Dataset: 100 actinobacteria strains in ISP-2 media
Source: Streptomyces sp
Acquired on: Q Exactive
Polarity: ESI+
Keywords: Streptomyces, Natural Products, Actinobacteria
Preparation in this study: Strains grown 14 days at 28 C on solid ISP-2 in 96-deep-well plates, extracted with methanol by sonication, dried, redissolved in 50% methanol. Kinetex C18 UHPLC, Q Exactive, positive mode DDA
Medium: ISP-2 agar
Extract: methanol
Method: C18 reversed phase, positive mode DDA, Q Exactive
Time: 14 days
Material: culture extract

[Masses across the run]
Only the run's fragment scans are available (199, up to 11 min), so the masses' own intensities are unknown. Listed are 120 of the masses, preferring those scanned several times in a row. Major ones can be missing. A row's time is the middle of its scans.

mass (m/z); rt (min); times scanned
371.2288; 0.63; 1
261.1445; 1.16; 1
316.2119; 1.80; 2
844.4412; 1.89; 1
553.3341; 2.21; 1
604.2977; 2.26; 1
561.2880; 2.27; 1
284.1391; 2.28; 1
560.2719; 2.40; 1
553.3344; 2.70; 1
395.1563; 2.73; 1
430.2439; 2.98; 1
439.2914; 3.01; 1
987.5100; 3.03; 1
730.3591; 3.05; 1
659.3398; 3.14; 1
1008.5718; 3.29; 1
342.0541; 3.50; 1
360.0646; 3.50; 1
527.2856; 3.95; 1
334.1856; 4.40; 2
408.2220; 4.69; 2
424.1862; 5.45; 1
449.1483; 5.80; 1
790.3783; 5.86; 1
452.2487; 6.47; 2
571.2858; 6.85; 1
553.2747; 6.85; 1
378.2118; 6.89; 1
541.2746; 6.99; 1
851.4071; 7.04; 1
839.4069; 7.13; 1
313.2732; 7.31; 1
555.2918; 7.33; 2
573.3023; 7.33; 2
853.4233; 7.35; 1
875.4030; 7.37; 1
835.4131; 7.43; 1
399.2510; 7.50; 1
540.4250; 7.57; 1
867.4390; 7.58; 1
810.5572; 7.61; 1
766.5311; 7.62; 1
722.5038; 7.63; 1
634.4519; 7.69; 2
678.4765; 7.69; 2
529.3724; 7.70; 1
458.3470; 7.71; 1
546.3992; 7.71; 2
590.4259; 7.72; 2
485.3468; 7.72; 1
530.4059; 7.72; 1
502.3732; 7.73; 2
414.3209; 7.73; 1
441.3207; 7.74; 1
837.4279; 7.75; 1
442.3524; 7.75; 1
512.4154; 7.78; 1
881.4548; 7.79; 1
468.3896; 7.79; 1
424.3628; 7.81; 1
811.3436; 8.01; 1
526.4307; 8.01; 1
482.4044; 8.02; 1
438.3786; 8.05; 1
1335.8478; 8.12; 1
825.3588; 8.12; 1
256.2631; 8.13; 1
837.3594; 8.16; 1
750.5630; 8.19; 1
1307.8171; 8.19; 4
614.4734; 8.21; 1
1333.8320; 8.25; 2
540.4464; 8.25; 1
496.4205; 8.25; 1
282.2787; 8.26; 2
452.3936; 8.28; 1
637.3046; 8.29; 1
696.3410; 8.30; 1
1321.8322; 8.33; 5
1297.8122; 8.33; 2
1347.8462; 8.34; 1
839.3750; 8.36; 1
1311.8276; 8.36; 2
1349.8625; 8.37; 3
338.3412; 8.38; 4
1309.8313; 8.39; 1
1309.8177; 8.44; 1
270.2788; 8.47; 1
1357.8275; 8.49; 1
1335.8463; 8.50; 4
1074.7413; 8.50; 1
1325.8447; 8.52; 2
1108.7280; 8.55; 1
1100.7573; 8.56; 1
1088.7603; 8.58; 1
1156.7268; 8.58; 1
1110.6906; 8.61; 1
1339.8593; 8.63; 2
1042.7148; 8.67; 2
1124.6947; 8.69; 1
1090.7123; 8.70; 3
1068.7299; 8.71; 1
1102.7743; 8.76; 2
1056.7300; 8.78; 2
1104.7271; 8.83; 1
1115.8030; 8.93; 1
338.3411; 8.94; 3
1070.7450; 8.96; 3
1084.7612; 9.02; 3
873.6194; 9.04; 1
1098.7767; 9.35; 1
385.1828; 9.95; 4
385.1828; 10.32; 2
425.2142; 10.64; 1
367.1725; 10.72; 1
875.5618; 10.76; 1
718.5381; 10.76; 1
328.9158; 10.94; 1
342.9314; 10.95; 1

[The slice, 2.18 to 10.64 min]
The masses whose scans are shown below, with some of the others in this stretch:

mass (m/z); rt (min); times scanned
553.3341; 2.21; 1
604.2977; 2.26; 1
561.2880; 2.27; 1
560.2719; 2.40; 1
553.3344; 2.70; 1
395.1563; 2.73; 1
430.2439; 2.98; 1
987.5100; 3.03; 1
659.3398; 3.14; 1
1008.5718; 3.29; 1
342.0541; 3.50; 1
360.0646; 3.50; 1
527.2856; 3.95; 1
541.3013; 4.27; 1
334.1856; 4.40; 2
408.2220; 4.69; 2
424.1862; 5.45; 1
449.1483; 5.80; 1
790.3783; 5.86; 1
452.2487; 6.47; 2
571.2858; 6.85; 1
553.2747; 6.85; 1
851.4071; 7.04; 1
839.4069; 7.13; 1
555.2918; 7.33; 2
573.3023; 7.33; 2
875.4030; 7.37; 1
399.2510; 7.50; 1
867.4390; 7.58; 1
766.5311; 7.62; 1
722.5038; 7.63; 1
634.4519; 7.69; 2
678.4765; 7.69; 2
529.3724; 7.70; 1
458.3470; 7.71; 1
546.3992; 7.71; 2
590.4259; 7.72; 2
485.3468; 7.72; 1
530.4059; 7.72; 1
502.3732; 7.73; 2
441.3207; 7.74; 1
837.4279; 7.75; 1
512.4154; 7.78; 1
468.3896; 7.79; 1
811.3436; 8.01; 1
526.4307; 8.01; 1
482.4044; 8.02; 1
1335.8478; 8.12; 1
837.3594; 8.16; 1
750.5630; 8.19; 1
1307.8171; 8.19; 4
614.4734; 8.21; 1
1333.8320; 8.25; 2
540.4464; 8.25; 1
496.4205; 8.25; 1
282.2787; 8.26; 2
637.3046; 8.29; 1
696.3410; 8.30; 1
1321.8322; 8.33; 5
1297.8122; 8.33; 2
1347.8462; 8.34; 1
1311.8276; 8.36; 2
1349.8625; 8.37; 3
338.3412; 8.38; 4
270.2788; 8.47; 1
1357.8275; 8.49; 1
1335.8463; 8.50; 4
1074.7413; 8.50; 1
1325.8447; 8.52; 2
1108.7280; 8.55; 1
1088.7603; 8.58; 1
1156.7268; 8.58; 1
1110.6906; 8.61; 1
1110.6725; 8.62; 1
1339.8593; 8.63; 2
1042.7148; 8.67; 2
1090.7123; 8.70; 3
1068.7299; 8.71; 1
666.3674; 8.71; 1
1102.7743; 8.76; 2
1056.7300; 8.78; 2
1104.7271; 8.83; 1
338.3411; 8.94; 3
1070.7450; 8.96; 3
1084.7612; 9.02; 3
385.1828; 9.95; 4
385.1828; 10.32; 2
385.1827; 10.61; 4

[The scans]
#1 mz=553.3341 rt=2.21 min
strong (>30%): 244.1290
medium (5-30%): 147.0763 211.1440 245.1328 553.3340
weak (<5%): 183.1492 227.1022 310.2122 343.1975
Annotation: Tentatively CC(C)CC(N)C(=O)N1CCCC1C(=O)NC(C(=O)N1CCCC1C(=O)NC(CCC(N)=O)C(=O)O)C(C)C or a related isomer (C26H44N6O7, [M+H]+). Confidence 0.54.
Peaks:
- 147.0763 = C5H11N2O3+
- 183.1492 = C10H19N2O+
- 211.1440 = C11H19N2O2+
- 227.1022 = C10H15N2O4+
- 244.1290 = C10H18N3O4+
- 343.1975 = C15H27N4O5+
- 553.3340 = precursor

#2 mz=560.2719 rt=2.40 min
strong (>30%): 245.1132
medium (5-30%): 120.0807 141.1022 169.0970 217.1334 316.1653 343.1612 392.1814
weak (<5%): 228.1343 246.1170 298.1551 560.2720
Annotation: Likely CC(N)C(=O)N1CCCC1C(=O)NC(Cc1ccccc1)C(=O)N1CCCC1C(=O)NC(CCC(=O)O)C(=O)O or a close isomer (C27H37N5O8, [M+H]+). Confidence 0.77. Likely class: Polypeptides.
Peaks:
- 120.0807 = C8H10N+
- 141.1022 = C7H13N2O+
- 169.0970 = C8H13N2O2+
- 217.1334 = C13H17N2O+
- 245.1132 = C10H17N2O5+
- 316.1653 = C17H22N3O3+
- 343.1612 = C14H23N4O6+
- 392.1814 = C19H26N3O6+
- 560.2720 = precursor

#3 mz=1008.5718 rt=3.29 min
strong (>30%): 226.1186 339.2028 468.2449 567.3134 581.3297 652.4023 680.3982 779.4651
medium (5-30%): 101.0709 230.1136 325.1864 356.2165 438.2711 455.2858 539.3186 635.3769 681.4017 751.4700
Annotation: Tentatively CCC(C)C(NC(=O)C(CCC(=O)O)NC(=O)C(CC(C)C)NC(=O)C(CCC(N)=O)NC(=O)C1CCCN1C(=O)C(N)C(C)C)C(=O)NC(C(=O)N1CCCC1C(=O)NC(CC(N)=O)C(=O)O)C(C)C or a related isomer (C46H77N11O14, [M+H]+). Confidence 0.51.
Peaks:
- 101.0709 = C4H9N2O+
- 226.1186 = C10H16N3O3+
Possible structures for C46H77N11O14 [M+H]+ (probability):
- CCC(C)C(NC(=O)C(CCC(=O)O)NC(=O)C(CC(C)C)NC(=O)C(CCC(N)=O)NC(=O)C1CCCN1C(=O)C(N)C(C)C)C(=O)NC(C(=O)N1CCCC1C(=O)NC(CC(N)=O)C(=O)O)C(C)C 26%
- not listed 74%

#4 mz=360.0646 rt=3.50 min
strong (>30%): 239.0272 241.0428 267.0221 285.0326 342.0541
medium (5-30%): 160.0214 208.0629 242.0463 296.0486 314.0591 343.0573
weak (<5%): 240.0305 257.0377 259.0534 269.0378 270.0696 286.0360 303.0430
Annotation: Likely Indolokine A8, O=C(O)CNC(=O)C1=NC(C(=O)O)=C(c2c[nH]c3ccccc23)SC1 (C16H13N3O5S, [M+H]+). Confidence 0.74. Likely class: Carboxylic acids and derivatives.
Peaks:
- 160.0214 = C9H6NS+
- 239.0272 = C13H7N2OS+
- 241.0428 = C13H9N2OS+
- 285.0326 = C14H9N2O3S+ from *C(=O)C1=NC(C(=O)O)=C(c2c[nH]c3ccccc23)SC1
- 296.0486 = C15H10N3O2S+ (loss of CH2O2 + H2O)
- 314.0591 = C15H12N3O3S+ (loss of CH2O2)
- 342.0541 = C16H12N3O4S+ (loss of H2O)
Possible structures for C16H13N3O5S [M+H]+ (probability):
- Indolokine A8, O=C(O)CNC(=O)C1=NC(C(=O)O)=C(c2c[nH]c3ccccc23)SC1 74%
- not listed 26%

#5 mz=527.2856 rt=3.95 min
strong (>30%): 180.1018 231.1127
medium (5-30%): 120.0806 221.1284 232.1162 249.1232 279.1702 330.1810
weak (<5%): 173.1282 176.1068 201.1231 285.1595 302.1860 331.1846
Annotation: Ion formula probably C28H39N4O6+. Confidence 0.64.
Peaks:
- 120.0806 = C8H10N+
- 180.1018 = C10H14NO2+
- 221.1284 = C12H17N2O2+
- 231.1127 = C13H15N2O2+
- 249.1232 = C13H17N2O3+
- 279.1702 = C15H23N2O3+
- 285.1595 = C17H21N2O2+
- 330.1810 = C18H24N3O3+

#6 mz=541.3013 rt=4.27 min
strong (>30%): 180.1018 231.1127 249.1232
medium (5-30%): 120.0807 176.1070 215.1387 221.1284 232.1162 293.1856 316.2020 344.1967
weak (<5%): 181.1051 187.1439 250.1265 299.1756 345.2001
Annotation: Ion formula probably C27H42N4NaO6+. Another ion of the same compound would help confirm this. Confidence 0.59.
Peaks:
- 120.0807 = C8H10N+
- 176.1070 = C11H14NO+
- 180.1018 = C10H14NO2+
- 215.1387 = C10H19N2O3+
- 221.1284 = C12H17N2O2+
- 231.1127 = C13H15N2O2+
- 249.1232 = C13H17N2O3+
- 293.1856 = C16H25N2O3+

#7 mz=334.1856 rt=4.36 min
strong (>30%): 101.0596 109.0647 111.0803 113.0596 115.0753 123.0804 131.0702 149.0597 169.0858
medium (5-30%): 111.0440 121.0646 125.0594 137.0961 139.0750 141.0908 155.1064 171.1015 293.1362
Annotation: Likely formula C15H24O7 ([M+NH4]+, ion C15H28NO7+). A better scan would help confirm this. Confidence 0.80.
Peaks:
- 101.0596 = C5H9O2+
- 109.0647 = C7H9O+
- 111.0440 = C6H7O2+
- 111.0803 = C7H11O+
- 113.0596 = C6H9O2+
- 115.0753 = C6H11O2+
- 121.0646 = C8H9O+
- 123.0804 = C8H11O+
- 125.0594 = C7H9O2+
- 131.0702 = C6H11O3+
- 137.0961 = C9H13O+
- 139.0750 = C8H11O2+
- 141.0908 = C8H13O2+
- 149.0597 = C9H9O2+
- 155.1064 = C9H15O2+
- 169.0858 = C9H13O3+
- 171.1015 = C9H15O3+

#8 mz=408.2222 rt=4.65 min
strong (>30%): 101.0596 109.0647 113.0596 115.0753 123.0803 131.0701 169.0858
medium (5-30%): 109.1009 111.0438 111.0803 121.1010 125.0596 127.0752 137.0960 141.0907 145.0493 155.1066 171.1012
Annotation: Likely formula C18H30O9 ([M+NH4]+, ion C18H34NO9+). Confidence 0.76.
Peaks:
- 101.0596 = C5H9O2+
- 109.0647 = C7H9O+
- 109.1009 = C8H13+
- 111.0438 = C6H7O2+
- 111.0803 = C7H11O+
- 113.0596 = C6H9O2+
- 115.0753 = C6H11O2+
- 121.1010 = C9H13+
- 123.0803 = C8H11O+
- 125.0596 = C7H9O2+
- 127.0752 = C7H11O2+
- 131.0701 = C6H11O3+
- 137.0960 = C9H13O+
- 141.0907 = C8H13O2+
- 145.0493 = C6H9O4+
- 155.1066 = C9H15O2+
- 169.0858 = C9H13O3+
- 171.1012 = C9H15O3+

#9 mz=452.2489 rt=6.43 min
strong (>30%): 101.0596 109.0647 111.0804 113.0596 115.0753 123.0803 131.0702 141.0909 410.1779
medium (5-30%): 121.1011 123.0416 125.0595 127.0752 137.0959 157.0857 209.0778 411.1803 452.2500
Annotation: Ion formula probably C20H38NO10+. Confidence 0.55.
Peaks:
- 101.0596 = C5H9O2+
- 109.0647 = C7H9O+
- 111.0804 = C7H11O+
- 113.0596 = C6H9O2+
- 115.0753 = C6H11O2+
- 121.1011 = C9H13+
- 123.0803 = C8H11O+
- 125.0595 = C7H9O2+
- 127.0752 = C7H11O2+
- 131.0702 = C6H11O3+
- 137.0959 = C9H13O+
- 141.0909 = C8H13O2+
- 157.0857 = C8H13O3+
- 452.2500 = precursor

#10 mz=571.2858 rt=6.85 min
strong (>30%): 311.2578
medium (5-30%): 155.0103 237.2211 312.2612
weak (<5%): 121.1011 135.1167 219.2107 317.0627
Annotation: Tentatively the lipid LPI 16:1 (C25H47O12P, [M+H]+). Confidence 0.64.
Peaks:
- 155.0103 = C3H8O5P+
- 237.2211 = C16H29O+
- 311.2578 = C19H35O3+

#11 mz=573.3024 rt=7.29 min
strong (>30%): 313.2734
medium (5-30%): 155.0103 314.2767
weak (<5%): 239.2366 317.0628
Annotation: Probably LPI 16:0, C25H49O12P, as [M+H]+. Confidence 0.90.
Peaks:
- 155.0103 = C3H8O5P+
- 313.2734 = C19H37O3+

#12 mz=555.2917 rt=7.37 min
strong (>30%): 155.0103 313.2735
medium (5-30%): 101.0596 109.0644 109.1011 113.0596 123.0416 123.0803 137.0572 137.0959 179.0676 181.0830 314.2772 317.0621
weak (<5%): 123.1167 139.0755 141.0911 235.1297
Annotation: Tentatively the lipid LPI 16:0 (C25H49O12P, [M+H-H2O]+). A better scan would help confirm this. Confidence 0.69.
Peaks:
- 101.0596 = C5H9O2+
- 109.0644 = C7H9O+
- 109.1011 = C8H13+
- 113.0596 = C6H9O2+
- 123.0803 = C8H11O+
- 123.1167 = C9H15+
- 137.0959 = C9H13O+
- 139.0755 = C8H11O2+
- 141.0911 = C8H13O2+
- 155.0103 = C3H8O5P+
- 313.2735 = C19H37O3+
- 317.0621 = C9H18O10P+

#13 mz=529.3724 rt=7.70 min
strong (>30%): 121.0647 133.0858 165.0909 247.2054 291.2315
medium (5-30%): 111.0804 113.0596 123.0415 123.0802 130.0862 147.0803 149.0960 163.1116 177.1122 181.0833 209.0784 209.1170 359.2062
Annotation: Tentatively CCCCCCCCCc1ccc(OCCOCCOCCOCCOCCOCCOCCO)cc1 or a related isomer (C29H52O8, [M+H]+). Confidence 0.50.
Peaks:
- 111.0804 = C7H11O+
- 113.0596 = C6H9O2+
- 121.0647 = C8H9O+
- 123.0802 = C8H11O+
- 147.0803 = C10H11O+
- 149.0960 = C10H13O+
- 163.1116 = C11H15O+
- 165.0909 = C10H13O2+
- 209.1170 = C12H17O3+
- 247.2054 = C17H27O+
- 291.2315 = C19H31O2+
- 359.2062 = C18H31O7+
Possible structures for C29H52O8 [M+H]+ (probability):
- CCCCCCCCCc1ccc(OCCOCCOCCOCCOCCOCCOCCO)cc1 38%
- CCCCCCC(C)(C)c1ccc(OCCOCCOCCOCCOCCOCCOCCO)cc1 7%
- CCCCCCCCCc1ccccc1OCCOCCOCCOCCOCCOCCOCCO 5%
- not listed 50%

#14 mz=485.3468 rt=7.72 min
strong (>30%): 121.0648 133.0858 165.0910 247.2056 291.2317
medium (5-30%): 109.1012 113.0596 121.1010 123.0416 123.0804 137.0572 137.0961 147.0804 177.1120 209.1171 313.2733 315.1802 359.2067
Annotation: Tentatively CCCCCCCCCc1ccc(OCCOCCOCCOCCOCCOCCO)cc1 or a related isomer (C27H48O7, [M+H]+). Confidence 0.51.
Peaks:
- 109.1012 = C8H13+
- 113.0596 = C6H9O2+
- 121.0648 = C8H9O+
- 121.1010 = C9H13+
- 123.0804 = C8H11O+
- 137.0961 = C9H13O+
- 147.0804 = C10H11O+
- 165.0910 = C10H13O2+
- 209.1171 = C12H17O3+
- 247.2056 = C17H27O+
- 291.2317 = C19H31O2+
- 313.2733 = C19H37O3+
- 315.1802 = C16H27O6+
- 359.2067 = C18H31O7+
Possible structures for C27H48O7 [M+H]+ (probability):
- CCCCCCCCCc1ccc(OCCOCCOCCOCCOCCOCCO)cc1 29%
- CCCCCCCCCc1ccccc1OCCOCCOCCOCCOCCOCCO 4%
- not listed 67%

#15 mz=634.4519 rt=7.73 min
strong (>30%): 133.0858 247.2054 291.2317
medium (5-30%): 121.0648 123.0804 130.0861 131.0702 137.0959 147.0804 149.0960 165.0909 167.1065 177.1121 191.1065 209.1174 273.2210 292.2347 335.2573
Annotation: [M+NH4]+ of C33H60O10; best candidate, uncertain: Nonoxynol-9, CCCCCCCCCc1ccc(OCCOCCOCCOCCOCCOCCOCCOCCOCCO)cc1. Confidence 0.52. Likely class: Phenol ethers.
Peaks:
- 121.0648 = C8H9O+
- 123.0804 = C8H11O+
- 131.0702 = C6H11O3+
- 133.0858 = C6H13O3+
- 137.0959 = C9H13O+
- 147.0804 = C10H11O+
- 149.0960 = C10H13O+
- 165.0909 = C10H13O2+
- 167.1065 = C10H15O2+
- 177.1121 = C8H17O4+
- 191.1065 = C12H15O2+
- 209.1174 = C12H17O3+
- 247.2054 = C17H27O+
- 273.2210 = C19H29O+
- 291.2317 = C19H31O2+
- 335.2573 = C21H35O3+
Possible structures for C33H60O10 [M+NH4]+ (probability):
- Nonoxynol-9, CCCCCCCCCc1ccc(OCCOCCOCCOCCOCCOCCOCCOCCOCCO)cc1 52%
- CCC(C)CCC(CC)c1ccc(OCCOCCOCCOCCOCCOCCOCCOCCOCCO)cc1 7%
- CCC(C)CC(C)(CC)c1ccc(OCCOCCOCCOCCOCCOCCOCCOCCOCCO)cc1 6%
- CCCCCCC(C)(C)c1ccc(OCCOCCOCCOCCOCCOCCOCCOCCOCCO)cc1 5%
- not listed 30%

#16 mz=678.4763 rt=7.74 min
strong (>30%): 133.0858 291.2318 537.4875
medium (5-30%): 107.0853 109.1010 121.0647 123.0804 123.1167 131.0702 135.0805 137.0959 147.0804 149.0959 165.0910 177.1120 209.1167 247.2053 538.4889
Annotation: Tentatively CCCCCCCCCc1ccc(OCCOCCOCCOCCOCCOCCOCCOCCOCCOCCO)cc1 or a related isomer (C35H64O11, [M+NH4]+). Confidence 0.52.
Peaks:
- 107.0853 = C8H11+
- 109.1010 = C8H13+
- 121.0647 = C8H9O+
- 123.0804 = C8H11O+
- 123.1167 = C9H15+
- 131.0702 = C6H11O3+
- 133.0858 = C6H13O3+
- 135.0805 = C9H11O+
- 137.0959 = C9H13O+
- 147.0804 = C10H11O+
- 149.0959 = C10H13O+
- 165.0910 = C10H13O2+
- 177.1120 = C8H17O4+
- 209.1167 = C12H17O3+
- 247.2053 = C17H27O+
- 291.2318 = C19H31O2+
- 537.4875 = C34H65O4+
Possible structures for C35H64O11 [M+NH4]+ (probability):
- CCCCCCCCCc1ccc(OCCOCCOCCOCCOCCOCCOCCOCCOCCOCCO)cc1 20%
- CCCCCC(C)(CC)c1ccc(OCCOCCOCCOCCOCCOCCOCCOCCOCCOCCO)cc1 3%
- not listed 77%

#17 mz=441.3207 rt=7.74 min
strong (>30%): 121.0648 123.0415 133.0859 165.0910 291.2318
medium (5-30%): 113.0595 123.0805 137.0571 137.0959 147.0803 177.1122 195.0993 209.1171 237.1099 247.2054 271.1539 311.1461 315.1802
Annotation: Tentatively CCCCCCCCCc1ccc(OCCOCCOCCOCCOCCO)cc1 or a related isomer (C25H44O6, [M+H]+). Confidence 0.51.
Peaks:
- 113.0595 = C6H9O2+
- 121.0648 = C8H9O+
- 123.0805 = C8H11O+
- 137.0959 = C9H13O+
- 147.0803 = C10H11O+
- 165.0910 = C10H13O2+
- 209.1171 = C12H17O3+
- 247.2054 = C17H27O+
- 271.1539 = C14H23O5+
- 291.2318 = C19H31O2+
- 315.1802 = C16H27O6+
Possible structures for C25H44O6 [M+H]+ (probability):
- CCCCCCCCCc1ccc(OCCOCCOCCOCCOCCO)cc1 37%
- CCCCCCC(C)(C)c1ccc(OCCOCCOCCOCCOCCO)cc1 14%
- not listed 49%

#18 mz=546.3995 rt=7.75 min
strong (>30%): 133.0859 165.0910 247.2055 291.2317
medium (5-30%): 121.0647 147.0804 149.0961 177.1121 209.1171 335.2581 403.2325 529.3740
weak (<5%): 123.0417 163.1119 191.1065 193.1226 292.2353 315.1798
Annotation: Elutes with scan 13, and together they fit one molecule, C29H52O8, as [M+H]+ there and [M+NH4]+ here. Tentatively CCCCCCCCCc1ccc(OCCOCCOCCOCCOCCOCCOCCO)cc1 or a related isomer (C29H52O8, [M+NH4]+). Confidence 0.51.
Peaks:
- 121.0647 = C8H9O+
- 147.0804 = C10H11O+
- 149.0961 = C10H13O+
- 163.1119 = C11H15O+
- 165.0910 = C10H13O2+
- 191.1065 = C12H15O2+
- 193.1226 = C12H17O2+
- 209.1171 = C12H17O3+
- 247.2055 = C17H27O+
- 291.2317 = C19H31O2+
- 315.1798 = C16H27O6+
- 403.2325 = C20H35O8+
- 529.3740 = C29H53O8+ (loss of NH3)
Possible structures for C29H52O8 [M+NH4]+ (probability):
- CCCCCCCCCc1ccc(OCCOCCOCCOCCOCCOCCOCCO)cc1 21%
- CCCCCCC(C)(C)c1ccc(OCCOCCOCCOCCOCCOCCOCCO)cc1 17%
- not listed 62%

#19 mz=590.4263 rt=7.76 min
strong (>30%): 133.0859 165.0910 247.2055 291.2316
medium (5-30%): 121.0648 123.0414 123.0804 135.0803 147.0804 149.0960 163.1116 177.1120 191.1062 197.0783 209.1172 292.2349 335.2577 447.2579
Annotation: Tentatively CCCCCCCCCc1ccc(OCCOCCOCCOCCOCCOCCOCCOCCO)cc1 or a related isomer (C31H56O9, [M+NH4]+). Confidence 0.52.
Peaks:
- 121.0648 = C8H9O+
- 123.0804 = C8H11O+
- 135.0803 = C9H11O+
- 147.0804 = C10H11O+
- 149.0960 = C10H13O+
- 163.1116 = C11H15O+
- 165.0910 = C10H13O2+
- 191.1062 = C12H15O2+
- 209.1172 = C12H17O3+
- 247.2055 = C17H27O+
- 291.2316 = C19H31O2+
- 447.2579 = C22H39O9+
Possible structures for C31H56O9 [M+NH4]+ (probability):
- CCCCCCCCCc1ccc(OCCOCCOCCOCCOCCOCCOCCOCCO)cc1 32%
- CCCCCCC(C)(C)c1ccc(OCCOCCOCCOCCOCCOCCOCCOCCO)cc1 6%
- CCC(C)CCC(CC)c1ccc(OCCOCCOCCOCCOCCOCCOCCOCCO)cc1 4%
- CCCCC(CCCC)c1ccc(OCCOCCOCCOCCOCCOCCOCCOCCO)cc1 4%
- CCCCCC(C)(CC)c1ccc(OCCOCCOCCOCCOCCOCCOCCOCCO)cc1 3%
- not listed 51%

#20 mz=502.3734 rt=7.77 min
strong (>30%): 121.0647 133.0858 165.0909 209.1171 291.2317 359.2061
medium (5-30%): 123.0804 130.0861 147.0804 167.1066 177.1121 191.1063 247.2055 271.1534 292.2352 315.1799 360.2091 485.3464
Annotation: Comes out with scan 14, and together they fit one molecule, C27H48O7, as [M+H]+ there and [M+NH4]+ here. Tentatively CCCCCCCCCc1ccc(OCCOCCOCCOCCOCCOCCO)cc1 or a related isomer (C27H48O7, [M+NH4]+). Confidence 0.51. Likely class: Benzene and substituted derivatives.
Peaks:
- 121.0647 = C8H9O+
- 123.0804 = C8H11O+
- 147.0804 = C10H11O+
- 165.0909 = C10H13O2+
- 167.1066 = C10H15O2+
- 191.1063 = C12H15O2+
- 209.1171 = C12H17O3+
- 247.2055 = C17H27O+
- 271.1534 = C14H23O5+
- 315.1799 = C16H27O6+
- 359.2061 = C18H31O7+
- 485.3464 = C27H49O7+ (loss of NH3)
Possible structures for C27H48O7 [M+NH4]+ (probability):
- CCCCCCCCCc1ccc(OCCOCCOCCOCCOCCOCCO)cc1 37%
- CCCCCCC(C)(C)c1ccc(OCCOCCOCCOCCOCCOCCO)cc1 29%
- CCC(C)CCC(CC)c1ccc(OCCOCCOCCOCCOCCOCCO)cc1 4%
- not listed 30%

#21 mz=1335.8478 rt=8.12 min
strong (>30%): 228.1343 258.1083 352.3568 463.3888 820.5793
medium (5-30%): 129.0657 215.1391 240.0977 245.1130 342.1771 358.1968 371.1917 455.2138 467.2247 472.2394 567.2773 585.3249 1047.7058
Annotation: Likely formula C39H60O8 ([2M+Na]+, ion C78H120NaO16+). Another ion of the same compound would help confirm this. Confidence 0.70.
Peaks:
- 371.1917 = C15H31O10+
- 455.2138 = C19H35O12+
- 463.3888 = C31H52NaO+
- 467.2247 = C22H36NaO9+
- 1047.7058 = C61H100NaO12+

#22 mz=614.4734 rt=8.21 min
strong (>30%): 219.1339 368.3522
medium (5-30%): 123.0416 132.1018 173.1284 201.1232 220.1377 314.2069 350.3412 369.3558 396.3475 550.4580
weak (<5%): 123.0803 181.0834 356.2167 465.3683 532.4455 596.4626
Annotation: Ion formula probably C33H64N3O7+. Confidence 0.84.
Peaks:
- 132.1018 = C6H14NO2+
- 173.1284 = C8H17N2O2+
- 201.1232 = C9H17N2O3+
- 219.1339 = C9H19N2O4+
- 314.2069 = C15H28N3O4+
- 350.3412 = C23H44NO+
- 368.3522 = C23H46NO2+
- 396.3475 = C24H46NO3+
- 465.3683 = C27H49N2O4+
- 550.4580 = C32H60N3O4+ (loss of CH2O2 + H2O)

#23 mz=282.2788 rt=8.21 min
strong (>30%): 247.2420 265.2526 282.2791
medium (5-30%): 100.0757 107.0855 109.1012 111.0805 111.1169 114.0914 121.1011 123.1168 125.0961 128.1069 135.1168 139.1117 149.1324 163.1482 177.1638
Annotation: Tentatively the lipid FA 18:1 amide (C18H35NO, [M+H]+). Confidence 0.52.
Peaks:
- 100.0757 = C5H10NO+
- 107.0855 = C8H11+
- 109.1012 = C8H13+
- 111.0805 = C7H11O+
- 111.1169 = C8H15+
- 114.0914 = C6H12NO+
- 121.1011 = C9H13+
- 123.1168 = C9H15+
- 125.0961 = C8H13O+
- 128.1069 = C7H14NO+
- 135.1168 = C10H15+
- 139.1117 = C9H15O+
- 149.1324 = C11H17+
- 247.2420 = C18H31+ (loss of H2O + NH3)
- 265.2526 = C18H33O+ (loss of NH3)
- 282.2791 = precursor

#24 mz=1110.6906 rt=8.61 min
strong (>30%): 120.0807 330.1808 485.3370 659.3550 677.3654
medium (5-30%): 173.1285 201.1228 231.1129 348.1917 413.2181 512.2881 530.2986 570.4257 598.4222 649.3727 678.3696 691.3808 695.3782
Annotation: Small ions: 120.0807 C8H10N+. Possible markers: 120.0807 (phenylalanine immonium).

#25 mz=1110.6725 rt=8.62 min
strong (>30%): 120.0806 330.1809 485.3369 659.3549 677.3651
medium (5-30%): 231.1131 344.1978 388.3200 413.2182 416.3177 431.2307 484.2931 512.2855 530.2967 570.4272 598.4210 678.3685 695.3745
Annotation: Small ions: 120.0806 C8H10N+. Possible markers: 120.0806 (phenylalanine immonium).

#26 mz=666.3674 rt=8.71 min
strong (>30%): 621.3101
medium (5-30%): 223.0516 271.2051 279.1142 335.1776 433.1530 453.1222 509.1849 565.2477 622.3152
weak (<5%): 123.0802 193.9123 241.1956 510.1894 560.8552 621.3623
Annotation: Neutral losses: C2H7N to 621.3101. Formula candidates: C29H57NNaO14+, score 0.15.

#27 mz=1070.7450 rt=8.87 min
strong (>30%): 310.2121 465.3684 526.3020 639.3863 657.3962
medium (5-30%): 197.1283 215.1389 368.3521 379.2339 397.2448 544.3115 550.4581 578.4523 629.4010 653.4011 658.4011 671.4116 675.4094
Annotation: Not annotated.

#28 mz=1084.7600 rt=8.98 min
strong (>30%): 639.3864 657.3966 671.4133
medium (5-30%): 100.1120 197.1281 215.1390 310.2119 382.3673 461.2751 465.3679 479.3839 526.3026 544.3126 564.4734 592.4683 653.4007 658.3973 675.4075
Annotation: Small ions: 100.1120 C6H14N+.

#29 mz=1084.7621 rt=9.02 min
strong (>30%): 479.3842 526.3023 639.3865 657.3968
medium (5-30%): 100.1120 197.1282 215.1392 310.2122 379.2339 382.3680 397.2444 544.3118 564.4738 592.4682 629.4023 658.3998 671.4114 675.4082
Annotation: Small ions: 100.1120 C6H14N+.

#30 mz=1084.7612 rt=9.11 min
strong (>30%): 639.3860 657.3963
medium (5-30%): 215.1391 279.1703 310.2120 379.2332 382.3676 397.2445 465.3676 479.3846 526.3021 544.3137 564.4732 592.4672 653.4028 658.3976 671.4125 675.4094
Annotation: No annotation.

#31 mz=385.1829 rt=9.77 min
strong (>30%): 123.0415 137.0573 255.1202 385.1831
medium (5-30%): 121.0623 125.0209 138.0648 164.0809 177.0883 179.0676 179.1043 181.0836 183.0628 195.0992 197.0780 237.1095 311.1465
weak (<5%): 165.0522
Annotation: Ion formula probably C17H30NaO8+. Confidence 0.60.
Peaks:
- 121.0623 = C6H10NaO+
- 123.0415 = C5H8NaO2+
- 125.0209 = C4H6NaO3+
- 137.0573 = C6H10NaO2+
- 165.0522 = C7H10NaO3+
- 177.0883 = C9H14NaO2+
- 179.0676 = C8H12NaO3+
- 179.1043 = C9H16NaO2+
- 181.0836 = C8H14NaO3+
- 183.0628 = C7H12NaO4+
- 195.0992 = C9H16NaO3+
- 197.0780 = C8H14NaO4+
- 237.1095 = C11H18NaO4+
- 255.1202 = C11H20NaO5+
- 311.1465 = C14H24NaO6+ (loss of C3H6O2)
- 385.1831 = precursor

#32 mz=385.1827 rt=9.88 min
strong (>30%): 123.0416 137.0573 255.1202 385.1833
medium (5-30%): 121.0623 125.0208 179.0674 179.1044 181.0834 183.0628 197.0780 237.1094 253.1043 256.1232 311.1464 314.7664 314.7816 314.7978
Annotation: Ion formula probably C17H30NaO8+. Confidence 0.60.
Peaks:
- 121.0623 = C6H10NaO+
- 123.0416 = C5H8NaO2+
- 125.0208 = C4H6NaO3+
- 137.0573 = C6H10NaO2+
- 179.0674 = C8H12NaO3+
- 179.1044 = C9H16NaO2+
- 181.0834 = C8H14NaO3+
- 183.0628 = C7H12NaO4+
- 197.0780 = C8H14NaO4+
- 237.1094 = C11H18NaO4+
- 253.1043 = C11H18NaO5+
- 255.1202 = C11H20NaO5+
- 311.1464 = C14H24NaO6+ (loss of C3H6O2)
- 385.1833 = precursor

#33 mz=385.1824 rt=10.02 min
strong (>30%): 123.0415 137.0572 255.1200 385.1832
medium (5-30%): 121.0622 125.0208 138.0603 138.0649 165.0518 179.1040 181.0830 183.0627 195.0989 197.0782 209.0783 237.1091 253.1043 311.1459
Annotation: Ion formula probably C17H30NaO8+. Confidence 0.60.
Peaks:
- 121.0622 = C6H10NaO+
- 123.0415 = C5H8NaO2+
- 125.0208 = C4H6NaO3+
- 137.0572 = C6H10NaO2+
- 165.0518 = C7H10NaO3+
- 179.1040 = C9H16NaO2+
- 181.0830 = C8H14NaO3+
- 183.0627 = C7H12NaO4+
- 195.0989 = C9H16NaO3+
- 197.0782 = C8H14NaO4+
- 209.0783 = C9H14NaO4+
- 237.1091 = C11H18NaO4+
- 253.1043 = C11H18NaO5+
- 255.1200 = C11H20NaO5+
- 311.1459 = C14H24NaO6+ (loss of C3H6O2)
- 385.1832 = precursor

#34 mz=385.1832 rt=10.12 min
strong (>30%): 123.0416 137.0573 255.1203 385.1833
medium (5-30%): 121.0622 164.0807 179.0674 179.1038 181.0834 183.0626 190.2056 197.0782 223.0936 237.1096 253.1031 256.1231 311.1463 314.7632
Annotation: Ion formula probably C17H30NaO8+. Confidence 0.60.
Peaks:
- 121.0622 = C6H10NaO+
- 123.0416 = C5H8NaO2+
- 137.0573 = C6H10NaO2+
- 179.0674 = C8H12NaO3+
- 179.1038 = C9H16NaO2+
- 181.0834 = C8H14NaO3+
- 183.0626 = C7H12NaO4+
- 197.0782 = C8H14NaO4+
- 223.0936 = C10H16NaO4+
- 237.1096 = C11H18NaO4+
- 255.1203 = C11H20NaO5+
- 311.1463 = C14H24NaO6+ (loss of C3H6O2)
- 385.1833 = precursor

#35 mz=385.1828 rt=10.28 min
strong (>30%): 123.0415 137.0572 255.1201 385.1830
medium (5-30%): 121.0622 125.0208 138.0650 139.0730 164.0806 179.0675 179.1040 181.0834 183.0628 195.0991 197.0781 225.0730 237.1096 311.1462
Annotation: Ion formula probably C17H30NaO8+. Confidence 0.60.
Peaks:
- 121.0622 = C6H10NaO+
- 123.0415 = C5H8NaO2+
- 125.0208 = C4H6NaO3+
- 137.0572 = C6H10NaO2+
- 139.0730 = C6H12NaO2+
- 179.0675 = C8H12NaO3+
- 179.1040 = C9H16NaO2+
- 181.0834 = C8H14NaO3+
- 183.0628 = C7H12NaO4+
- 195.0991 = C9H16NaO3+
- 197.0781 = C8H14NaO4+
- 225.0730 = C9H14NaO5+
- 237.1096 = C11H18NaO4+
- 255.1201 = C11H20NaO5+
- 311.1462 = C14H24NaO6+ (loss of C3H6O2)
- 385.1830 = precursor

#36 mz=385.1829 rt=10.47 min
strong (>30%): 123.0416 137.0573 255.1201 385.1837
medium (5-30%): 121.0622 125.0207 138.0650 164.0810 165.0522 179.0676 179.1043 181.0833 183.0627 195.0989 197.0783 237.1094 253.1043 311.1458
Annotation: Ion formula probably C17H30NaO8+. Confidence 0.60.
Peaks:
- 121.0622 = C6H10NaO+
- 123.0416 = C5H8NaO2+
- 125.0207 = C4H6NaO3+
- 137.0573 = C6H10NaO2+
- 165.0522 = C7H10NaO3+
- 179.0676 = C8H12NaO3+
- 179.1043 = C9H16NaO2+
- 181.0833 = C8H14NaO3+
- 183.0627 = C7H12NaO4+
- 195.0989 = C9H16NaO3+
- 197.0783 = C8H14NaO4+
- 237.1094 = C11H18NaO4+
- 253.1043 = C11H18NaO5+
- 255.1201 = C11H20NaO5+
- 311.1458 = C14H24NaO6+ (loss of C3H6O2)
- 385.1837 = precursor

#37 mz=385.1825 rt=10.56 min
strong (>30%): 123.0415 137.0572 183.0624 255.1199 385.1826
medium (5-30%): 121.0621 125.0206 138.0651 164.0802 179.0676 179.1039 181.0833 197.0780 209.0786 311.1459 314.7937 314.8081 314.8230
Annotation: Ion formula probably C17H30NaO8+. Confidence 0.60.
Peaks:
- 121.0621 = C6H10NaO+
- 123.0415 = C5H8NaO2+
- 125.0206 = C4H6NaO3+
- 137.0572 = C6H10NaO2+
- 179.0676 = C8H12NaO3+
- 179.1039 = C9H16NaO2+
- 181.0833 = C8H14NaO3+
- 183.0624 = C7H12NaO4+
- 197.0780 = C8H14NaO4+
- 209.0786 = C9H14NaO4+
- 255.1199 = C11H20NaO5+
- 311.1459 = C14H24NaO6+ (loss of C3H6O2)
- 385.1826 = precursor

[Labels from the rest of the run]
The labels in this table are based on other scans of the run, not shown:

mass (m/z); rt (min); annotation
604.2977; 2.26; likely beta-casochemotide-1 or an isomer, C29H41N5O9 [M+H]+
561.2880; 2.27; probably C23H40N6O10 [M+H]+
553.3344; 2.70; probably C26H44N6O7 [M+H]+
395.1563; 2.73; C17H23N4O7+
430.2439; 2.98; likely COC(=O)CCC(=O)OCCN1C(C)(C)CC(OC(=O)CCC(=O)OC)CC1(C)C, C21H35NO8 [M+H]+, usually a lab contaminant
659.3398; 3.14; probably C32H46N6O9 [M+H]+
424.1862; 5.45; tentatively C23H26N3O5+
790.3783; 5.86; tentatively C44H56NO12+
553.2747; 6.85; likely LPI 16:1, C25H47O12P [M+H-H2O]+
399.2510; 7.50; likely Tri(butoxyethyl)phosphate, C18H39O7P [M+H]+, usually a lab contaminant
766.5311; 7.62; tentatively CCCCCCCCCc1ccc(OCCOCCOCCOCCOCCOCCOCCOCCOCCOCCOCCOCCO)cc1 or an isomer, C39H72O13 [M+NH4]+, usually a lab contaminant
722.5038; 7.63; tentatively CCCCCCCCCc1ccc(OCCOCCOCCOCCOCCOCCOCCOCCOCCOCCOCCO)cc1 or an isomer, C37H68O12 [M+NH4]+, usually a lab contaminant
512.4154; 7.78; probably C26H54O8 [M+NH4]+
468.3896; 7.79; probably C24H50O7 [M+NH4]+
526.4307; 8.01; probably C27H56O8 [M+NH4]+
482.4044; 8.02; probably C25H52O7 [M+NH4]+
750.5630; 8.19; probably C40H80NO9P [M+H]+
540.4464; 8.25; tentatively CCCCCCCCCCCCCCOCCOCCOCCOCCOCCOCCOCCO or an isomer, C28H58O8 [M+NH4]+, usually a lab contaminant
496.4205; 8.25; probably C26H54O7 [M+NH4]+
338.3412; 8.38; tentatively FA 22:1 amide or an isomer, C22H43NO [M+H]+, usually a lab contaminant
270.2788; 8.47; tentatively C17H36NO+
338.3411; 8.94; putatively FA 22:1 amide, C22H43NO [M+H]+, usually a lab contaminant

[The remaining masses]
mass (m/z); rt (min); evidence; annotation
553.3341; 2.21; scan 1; tentatively CC(C)CC(N)C(=O)N1CCCC1C(=O)NC(C(=O)N1CCCC1C(=O)NC(CCC(N)=O)C(=O)O)C(C)C or an isomer, C26H44N6O7 [M+H]+
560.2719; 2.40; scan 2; likely CC(N)C(=O)N1CCCC1C(=O)NC(Cc1ccccc1)C(=O)N1CCCC1C(=O)NC(CCC(=O)O)C(=O)O or an isomer, C27H37N5O8 [M+H]+
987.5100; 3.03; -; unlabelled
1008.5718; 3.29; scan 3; tentatively CCC(C)C(NC(=O)C(CCC(=O)O)NC(=O)C(CC(C)C)NC(=O)C(CCC(N)=O)NC(=O)C1CCCN1C(=O)C(N)C(C)C)C(=O)NC(C(=O)N1CCCC1C(=O)NC(CC(N)=O)C(=O)O)C(C)C or an isomer, C46H77N11O14 [M+H]+
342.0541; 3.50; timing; probably [M+H-H2O]+ of the molecule that gives 360.0646 (likely Indolokine A8)
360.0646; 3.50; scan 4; likely Indolokine A8, C16H13N3O5S [M+H]+
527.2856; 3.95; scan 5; tentatively C28H39N4O6+
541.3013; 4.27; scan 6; tentatively C27H42N4NaO6+
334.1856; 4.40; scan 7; probably C15H24O7 [M+NH4]+
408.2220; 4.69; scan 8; probably C18H30O9 [M+NH4]+
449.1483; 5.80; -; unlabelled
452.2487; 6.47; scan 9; tentatively C20H38NO10+
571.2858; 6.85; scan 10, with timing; probably [M+H]+ of the molecule that gives 553.2747 (likely LPI 16:1)
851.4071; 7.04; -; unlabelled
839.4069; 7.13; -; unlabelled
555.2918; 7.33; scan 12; tentatively LPI 16:0, C25H49O12P [M+H-H2O]+
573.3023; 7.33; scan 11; likely LPI 16:0, C25H49O12P [M+H]+
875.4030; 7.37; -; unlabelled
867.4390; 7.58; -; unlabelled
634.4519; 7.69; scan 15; tentatively Nonoxynol-9, C33H60O10 [M+NH4]+, usually a lab contaminant
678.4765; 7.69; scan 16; tentatively CCCCCCCCCc1ccc(OCCOCCOCCOCCOCCOCCOCCOCCOCCOCCO)cc1 or an isomer, C35H64O11 [M+NH4]+, usually a lab contaminant
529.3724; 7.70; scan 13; tentatively CCCCCCCCCc1ccc(OCCOCCOCCOCCOCCOCCOCCO)cc1 or an isomer, C29H52O8 [M+H]+, usually a lab contaminant
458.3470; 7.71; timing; probably [M+NH4]+ of the molecule that gives 441.3207 (tentatively CCCCCCCCCc1ccc(OCCOCCOCCOCCOCCO)cc1 or an isomer), usually a lab contaminant
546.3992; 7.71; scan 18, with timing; probably [M+NH4]+ of the molecule that gives 529.3724 (tentatively CCCCCCCCCc1ccc(OCCOCCOCCOCCOCCOCCOCCO)cc1 or an isomer), usually a lab contaminant
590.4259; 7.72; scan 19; tentatively CCCCCCCCCc1ccc(OCCOCCOCCOCCOCCOCCOCCOCCO)cc1 or an isomer, C31H56O9 [M+NH4]+, usually a lab contaminant
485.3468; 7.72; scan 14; tentatively CCCCCCCCCc1ccc(OCCOCCOCCOCCOCCOCCO)cc1 or an isomer, C27H48O7 [M+H]+, usually a lab contaminant
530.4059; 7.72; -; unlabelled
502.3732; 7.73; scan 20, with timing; probably [M+NH4]+ of the molecule that gives 485.3468 (tentatively CCCCCCCCCc1ccc(OCCOCCOCCOCCOCCOCCO)cc1 or an isomer), usually a lab contaminant
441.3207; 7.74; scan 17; tentatively CCCCCCCCCc1ccc(OCCOCCOCCOCCOCCO)cc1 or an isomer, C25H44O6 [M+H]+, usually a lab contaminant
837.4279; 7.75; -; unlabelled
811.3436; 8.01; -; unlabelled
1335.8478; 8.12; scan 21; probably C39H60O8 [2M+Na]+
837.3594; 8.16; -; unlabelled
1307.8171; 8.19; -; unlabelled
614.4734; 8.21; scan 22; tentatively C33H64N3O7+
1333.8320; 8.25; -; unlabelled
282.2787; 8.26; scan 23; tentatively FA 18:1 amide, C18H35NO [M+H]+, usually a lab contaminant
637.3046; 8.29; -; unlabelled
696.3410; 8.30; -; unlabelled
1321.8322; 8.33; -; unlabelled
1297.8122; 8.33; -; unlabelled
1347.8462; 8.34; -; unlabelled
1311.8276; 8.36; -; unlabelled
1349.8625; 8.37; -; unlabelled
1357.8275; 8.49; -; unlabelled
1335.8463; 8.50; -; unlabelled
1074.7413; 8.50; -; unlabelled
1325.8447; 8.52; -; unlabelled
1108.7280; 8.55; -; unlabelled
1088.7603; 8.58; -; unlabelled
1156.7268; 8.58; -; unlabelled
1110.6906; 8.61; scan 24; unlabelled
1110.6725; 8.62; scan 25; unlabelled
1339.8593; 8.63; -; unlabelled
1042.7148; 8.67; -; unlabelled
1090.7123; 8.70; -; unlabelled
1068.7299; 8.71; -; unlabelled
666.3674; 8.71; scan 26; unlabelled
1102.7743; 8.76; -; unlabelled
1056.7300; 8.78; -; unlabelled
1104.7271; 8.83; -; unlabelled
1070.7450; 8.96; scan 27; unlabelled
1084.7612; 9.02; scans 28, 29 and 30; unlabelled
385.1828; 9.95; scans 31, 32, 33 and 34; tentatively C17H30NaO8+
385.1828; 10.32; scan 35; tentatively C17H30NaO8+
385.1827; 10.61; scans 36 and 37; tentatively C17H30NaO8+

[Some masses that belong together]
- At 3.50 min, 2 masses probably come from one molecule, likely Indolokine A8 (C16H13N3O5S): 360.0646 [M+H]+ and 342.0541 [M+H-H2O]+.
- At 6.85 min, 2 masses probably come from one molecule, likely LPI 16:1 (C25H47O12P): 553.2747 [M+H-H2O]+ and 571.2858 [M+H]+.
- At 7.70 min, 2 masses probably come from one molecule, tentatively CCCCCCCCCc1ccc(OCCOCCOCCOCCOCCOCCOCCO)cc1 or an isomer (C29H52O8), usually a lab contaminant: 529.3724 [M+H]+ and 546.3992 [M+NH4]+.
- At 7.72 min, 2 masses probably come from one molecule, tentatively CCCCCCCCCc1ccc(OCCOCCOCCOCCOCCOCCO)cc1 or an isomer (C27H48O7), usually a lab contaminant: 485.3468 [M+H]+ and 502.3732 [M+NH4]+.
- At 7.74 min, 2 masses probably come from one molecule, tentatively CCCCCCCCCc1ccc(OCCOCCOCCOCCOCCO)cc1 or an isomer (C25H44O6), usually a lab contaminant: 441.3207 [M+H]+ and 458.3470 [M+NH4]+.